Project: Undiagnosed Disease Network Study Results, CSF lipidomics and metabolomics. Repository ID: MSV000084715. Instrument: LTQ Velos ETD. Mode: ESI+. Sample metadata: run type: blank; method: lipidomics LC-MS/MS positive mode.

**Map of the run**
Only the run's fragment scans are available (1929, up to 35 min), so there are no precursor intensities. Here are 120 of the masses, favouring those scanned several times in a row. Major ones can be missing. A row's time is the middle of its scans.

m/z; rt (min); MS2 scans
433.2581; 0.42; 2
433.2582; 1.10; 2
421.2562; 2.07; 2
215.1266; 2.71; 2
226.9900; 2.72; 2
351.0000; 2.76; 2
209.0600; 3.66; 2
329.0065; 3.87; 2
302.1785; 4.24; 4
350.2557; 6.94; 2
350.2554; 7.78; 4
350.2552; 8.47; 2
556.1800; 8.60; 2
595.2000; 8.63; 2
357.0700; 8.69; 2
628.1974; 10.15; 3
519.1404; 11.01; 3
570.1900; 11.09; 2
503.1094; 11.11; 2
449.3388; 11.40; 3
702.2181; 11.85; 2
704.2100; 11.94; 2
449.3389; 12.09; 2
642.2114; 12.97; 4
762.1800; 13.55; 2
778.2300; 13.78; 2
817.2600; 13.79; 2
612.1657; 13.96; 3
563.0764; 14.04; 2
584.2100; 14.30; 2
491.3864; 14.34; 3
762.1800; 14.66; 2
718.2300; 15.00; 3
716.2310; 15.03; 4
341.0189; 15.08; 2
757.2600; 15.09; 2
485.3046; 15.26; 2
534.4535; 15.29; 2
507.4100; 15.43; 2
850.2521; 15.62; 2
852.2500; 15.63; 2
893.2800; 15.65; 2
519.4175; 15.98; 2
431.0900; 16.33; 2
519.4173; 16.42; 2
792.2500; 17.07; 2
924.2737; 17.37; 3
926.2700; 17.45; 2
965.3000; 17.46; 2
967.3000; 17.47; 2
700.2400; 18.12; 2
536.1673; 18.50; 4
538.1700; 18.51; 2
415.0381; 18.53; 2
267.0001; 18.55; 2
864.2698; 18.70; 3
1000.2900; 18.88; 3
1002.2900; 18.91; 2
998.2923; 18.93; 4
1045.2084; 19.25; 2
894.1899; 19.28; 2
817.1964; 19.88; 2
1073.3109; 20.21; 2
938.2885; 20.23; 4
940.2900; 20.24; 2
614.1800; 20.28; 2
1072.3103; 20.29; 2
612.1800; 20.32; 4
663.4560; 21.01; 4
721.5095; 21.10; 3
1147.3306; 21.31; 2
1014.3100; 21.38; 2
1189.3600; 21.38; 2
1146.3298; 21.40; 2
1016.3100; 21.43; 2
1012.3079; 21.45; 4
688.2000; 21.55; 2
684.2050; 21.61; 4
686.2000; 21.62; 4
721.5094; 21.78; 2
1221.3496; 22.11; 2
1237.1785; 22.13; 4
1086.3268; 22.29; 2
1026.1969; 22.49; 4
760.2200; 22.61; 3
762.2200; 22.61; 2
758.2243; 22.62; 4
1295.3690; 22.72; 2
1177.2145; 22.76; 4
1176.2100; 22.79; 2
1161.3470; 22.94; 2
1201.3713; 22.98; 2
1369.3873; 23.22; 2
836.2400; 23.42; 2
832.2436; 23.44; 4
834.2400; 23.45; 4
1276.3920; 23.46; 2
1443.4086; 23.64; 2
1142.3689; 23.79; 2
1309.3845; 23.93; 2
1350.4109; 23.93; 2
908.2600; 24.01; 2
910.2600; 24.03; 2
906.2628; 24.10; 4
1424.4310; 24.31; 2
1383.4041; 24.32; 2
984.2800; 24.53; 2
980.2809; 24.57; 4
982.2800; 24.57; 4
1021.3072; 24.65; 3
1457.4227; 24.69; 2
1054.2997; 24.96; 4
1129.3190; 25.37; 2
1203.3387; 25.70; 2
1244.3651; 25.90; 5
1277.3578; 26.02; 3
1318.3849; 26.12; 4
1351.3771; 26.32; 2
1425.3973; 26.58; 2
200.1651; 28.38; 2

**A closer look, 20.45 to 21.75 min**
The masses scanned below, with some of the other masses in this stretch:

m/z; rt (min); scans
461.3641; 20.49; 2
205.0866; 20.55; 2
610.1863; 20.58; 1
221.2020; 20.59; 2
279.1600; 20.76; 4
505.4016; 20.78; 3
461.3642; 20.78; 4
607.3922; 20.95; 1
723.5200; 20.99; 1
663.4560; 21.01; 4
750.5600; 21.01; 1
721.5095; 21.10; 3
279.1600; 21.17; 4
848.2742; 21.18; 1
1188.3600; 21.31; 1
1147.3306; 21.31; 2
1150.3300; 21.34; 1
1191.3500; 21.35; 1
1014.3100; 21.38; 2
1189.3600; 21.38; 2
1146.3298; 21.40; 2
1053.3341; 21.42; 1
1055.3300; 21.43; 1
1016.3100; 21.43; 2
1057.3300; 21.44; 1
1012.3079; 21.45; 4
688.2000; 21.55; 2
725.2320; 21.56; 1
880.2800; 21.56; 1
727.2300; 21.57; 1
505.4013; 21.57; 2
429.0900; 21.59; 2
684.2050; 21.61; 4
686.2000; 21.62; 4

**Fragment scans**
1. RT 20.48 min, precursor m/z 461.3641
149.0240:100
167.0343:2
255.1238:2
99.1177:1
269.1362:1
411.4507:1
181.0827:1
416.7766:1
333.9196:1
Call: Ion C29H49O4+, likely [M+H]+ of C29H48O4; structure open. (p = 0.98). Likely class: Benzene and substituted derivatives.
Peak assignments: 149.0240 = C8H5O3+
Ranked candidates for C29H48O4 [M+H]+: 1-O-decyl 2-O-undecyl benzene-1,2-dicarboxylate, CCCCCCCCCCCOC(=O)c1ccccc1C(=O)OCCCCCCCCCC: 0.23; 2-henicosoxycarbonylbenzoic acid, CCCCCCCCCCCCCCCCCCCCCOC(=O)c1ccccc1C(=O)O: 0.11; none of these: 0.66

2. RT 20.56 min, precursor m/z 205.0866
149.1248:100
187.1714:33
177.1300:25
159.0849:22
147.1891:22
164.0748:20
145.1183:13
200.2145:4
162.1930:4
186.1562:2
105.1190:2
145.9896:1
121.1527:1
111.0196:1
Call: Composition C12H13O3+; not identified further. A better scan would help confirm this. Much of the strong signal is not assigned to this ion.

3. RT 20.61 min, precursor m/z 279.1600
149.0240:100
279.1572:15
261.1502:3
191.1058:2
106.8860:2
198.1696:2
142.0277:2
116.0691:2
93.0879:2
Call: Likely Dibutyl phthalate, CCCCOC(=O)c1ccccc1C(=O)OCCCC or a close isomer (C16H22O4, [M+H]+). (p = 0.77). Likely class: Benzene and substituted derivatives.
Peak assignments: 279.1572 = precursor; 149.0240 = C8H5O3+

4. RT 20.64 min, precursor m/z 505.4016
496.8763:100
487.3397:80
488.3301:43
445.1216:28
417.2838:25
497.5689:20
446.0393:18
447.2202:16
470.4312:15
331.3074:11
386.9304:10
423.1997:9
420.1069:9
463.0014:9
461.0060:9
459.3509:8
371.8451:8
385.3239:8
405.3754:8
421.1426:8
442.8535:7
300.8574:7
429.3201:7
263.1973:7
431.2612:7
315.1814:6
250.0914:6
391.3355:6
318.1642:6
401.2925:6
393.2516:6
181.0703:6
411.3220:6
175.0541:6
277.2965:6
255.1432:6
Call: Tentative composition C30H53N2O4+. A better scan would help confirm this.

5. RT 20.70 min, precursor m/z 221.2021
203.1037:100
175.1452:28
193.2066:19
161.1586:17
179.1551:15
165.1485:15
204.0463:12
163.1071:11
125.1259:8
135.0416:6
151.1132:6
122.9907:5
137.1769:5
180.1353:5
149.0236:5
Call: Precursor loses CO to 193.2066, C3H6 to 179.1551.

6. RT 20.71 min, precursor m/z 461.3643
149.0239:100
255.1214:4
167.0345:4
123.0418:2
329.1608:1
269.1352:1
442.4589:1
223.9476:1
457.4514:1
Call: Ion C29H49O4+, likely [M+H]+ of C29H48O4; structure open. (p = 0.98). Likely class: Benzene and substituted derivatives.
Peak assignments: 149.0239 = C8H5O3+
Ranked candidates for C29H48O4 [M+H]+: 1-O-decyl 2-O-undecyl benzene-1,2-dicarboxylate, CCCCCCCCCCCOC(=O)c1ccccc1C(=O)OCCCCCCCCCC: 0.23; 2-henicosoxycarbonylbenzoic acid, CCCCCCCCCCCCCCCCCCCCCOC(=O)c1ccccc1C(=O)O: 0.11; none of these: 0.66

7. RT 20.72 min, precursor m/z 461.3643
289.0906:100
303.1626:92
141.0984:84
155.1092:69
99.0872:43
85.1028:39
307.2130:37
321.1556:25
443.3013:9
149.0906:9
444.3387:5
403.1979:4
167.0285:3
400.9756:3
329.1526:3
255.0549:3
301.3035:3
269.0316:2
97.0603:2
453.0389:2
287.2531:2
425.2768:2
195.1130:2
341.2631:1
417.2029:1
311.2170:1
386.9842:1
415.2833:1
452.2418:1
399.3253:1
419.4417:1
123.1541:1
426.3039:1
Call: Composition C29H49O4+; not identified further. A better scan would help confirm this. Much of the strong signal is not assigned to this ion.

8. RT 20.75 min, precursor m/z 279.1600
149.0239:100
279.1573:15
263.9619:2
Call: Ion C16H23O4+, likely [M+H]+ of C16H22O4; structure open. (p = 0.79). Likely class: Benzene and substituted derivatives. A better scan would help confirm this.
Peak assignments: 279.1573 = precursor; 149.0239 = C8H5O3+
Ranked candidates for C16H22O4 [M+H]+: Diisobutyl phthalate, CC(C)COC(=O)c1ccccc1C(=O)OCC(C)C: 0.27; Dibutyl phthalate, CCCCOC(=O)c1ccccc1C(=O)OCCCC: 0.05; Octyl hydrogen phthalate, CCCCCCCCOC(=O)c1ccccc1C(=O)O: 0.05; none of these: 0.63

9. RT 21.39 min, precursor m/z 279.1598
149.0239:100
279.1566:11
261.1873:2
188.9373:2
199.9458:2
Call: Ion C16H23O4+, likely [M+H]+ of C16H22O4; structure open. (p = 0.78). Likely class: Benzene and substituted derivatives.
Peak assignments: 279.1566 = precursor; 149.0239 = C8H5O3+
Ranked candidates for C16H22O4 [M+H]+: Dibutyl phthalate, CCCCOC(=O)c1ccccc1C(=O)OCCCC: 0.26; Diisobutyl phthalate, CC(C)COC(=O)c1ccccc1C(=O)OCC(C)C: 0.05; Octyl hydrogen phthalate, CCCCCCCCOC(=O)c1ccccc1C(=O)O: 0.05; none of these: 0.64

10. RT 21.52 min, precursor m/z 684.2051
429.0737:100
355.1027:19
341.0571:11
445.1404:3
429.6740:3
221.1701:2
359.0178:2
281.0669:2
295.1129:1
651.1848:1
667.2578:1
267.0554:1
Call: Likely siloxane background ion. A better scan would help confirm this. (p = 0.93)

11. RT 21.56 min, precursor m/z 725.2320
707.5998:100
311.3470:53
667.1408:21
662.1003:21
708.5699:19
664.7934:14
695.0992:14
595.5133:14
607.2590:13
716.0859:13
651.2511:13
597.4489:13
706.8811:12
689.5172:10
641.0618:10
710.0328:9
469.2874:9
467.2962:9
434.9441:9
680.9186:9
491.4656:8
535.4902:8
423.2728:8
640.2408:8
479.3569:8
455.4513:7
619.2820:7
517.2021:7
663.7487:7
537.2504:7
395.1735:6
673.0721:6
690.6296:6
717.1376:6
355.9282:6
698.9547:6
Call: Tentative composition C33H41O18+. A better scan would help confirm this.

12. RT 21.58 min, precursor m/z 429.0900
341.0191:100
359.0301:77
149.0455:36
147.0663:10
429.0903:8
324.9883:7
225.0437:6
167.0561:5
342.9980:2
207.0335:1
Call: Likely siloxane background ion. (p = 0.95)

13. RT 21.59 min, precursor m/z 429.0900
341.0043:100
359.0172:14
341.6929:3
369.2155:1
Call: Likely siloxane background ion. A better scan would help confirm this. (p = 0.93)

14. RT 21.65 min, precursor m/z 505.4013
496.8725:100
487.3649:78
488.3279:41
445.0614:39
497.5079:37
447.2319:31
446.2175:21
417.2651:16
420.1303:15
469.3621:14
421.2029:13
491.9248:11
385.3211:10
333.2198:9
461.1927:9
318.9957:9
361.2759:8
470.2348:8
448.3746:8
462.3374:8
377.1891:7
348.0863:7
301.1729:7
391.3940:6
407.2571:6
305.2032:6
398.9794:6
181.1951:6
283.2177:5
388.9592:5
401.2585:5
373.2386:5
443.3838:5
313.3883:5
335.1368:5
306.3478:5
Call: Tentative composition C30H53N2O4+. A better scan would help confirm this.

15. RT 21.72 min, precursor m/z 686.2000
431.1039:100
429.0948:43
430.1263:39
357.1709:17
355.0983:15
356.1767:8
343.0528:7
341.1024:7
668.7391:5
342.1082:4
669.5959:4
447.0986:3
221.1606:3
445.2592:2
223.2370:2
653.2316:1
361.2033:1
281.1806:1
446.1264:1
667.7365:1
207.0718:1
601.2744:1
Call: Likely siloxane background ion. A better scan would help confirm this. (p = 0.93)

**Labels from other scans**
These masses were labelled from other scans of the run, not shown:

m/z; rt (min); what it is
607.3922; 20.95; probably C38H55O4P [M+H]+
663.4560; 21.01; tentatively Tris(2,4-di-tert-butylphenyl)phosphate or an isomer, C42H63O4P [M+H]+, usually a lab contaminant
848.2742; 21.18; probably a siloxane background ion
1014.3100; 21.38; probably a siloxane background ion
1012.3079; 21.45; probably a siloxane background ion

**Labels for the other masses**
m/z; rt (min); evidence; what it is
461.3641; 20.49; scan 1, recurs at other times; probably C29H48O4 [M+H]+ (perhaps background, or a peak's tail)
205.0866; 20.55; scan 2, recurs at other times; probably C12H13O3+ (the spectrum may be mixed) (perhaps background, or a peak's tail)
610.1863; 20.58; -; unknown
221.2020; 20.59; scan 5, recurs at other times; unknown (perhaps background, or a peak's tail)
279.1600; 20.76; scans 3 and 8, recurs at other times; likely Dibutyl phthalate or an isomer, C16H22O4 [M+H]+, usually a lab contaminant (perhaps background, or a peak's tail)
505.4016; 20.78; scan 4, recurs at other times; tentatively C30H53N2O4+ (perhaps background, or a peak's tail)
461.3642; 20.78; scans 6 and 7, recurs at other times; probably C29H48O4 [M+H]+ (perhaps background, or a peak's tail)
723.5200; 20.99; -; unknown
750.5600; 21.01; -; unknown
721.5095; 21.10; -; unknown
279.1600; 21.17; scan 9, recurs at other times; probably C16H22O4 [M+H]+ (perhaps background, or a peak's tail)
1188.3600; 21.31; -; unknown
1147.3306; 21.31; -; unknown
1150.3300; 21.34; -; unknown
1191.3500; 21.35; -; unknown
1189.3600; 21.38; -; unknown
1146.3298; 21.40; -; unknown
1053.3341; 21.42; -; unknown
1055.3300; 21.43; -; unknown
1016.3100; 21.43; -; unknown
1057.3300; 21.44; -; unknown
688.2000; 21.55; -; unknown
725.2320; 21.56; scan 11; tentatively C33H41O18+
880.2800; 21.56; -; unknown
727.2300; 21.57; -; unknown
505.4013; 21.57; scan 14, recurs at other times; tentatively C30H53N2O4+ (perhaps background, or a peak's tail)
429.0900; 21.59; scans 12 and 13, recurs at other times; probably a siloxane background ion (perhaps background, or a peak's tail)
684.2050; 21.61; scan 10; probably a siloxane background ion
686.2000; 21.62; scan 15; probably a siloxane background ion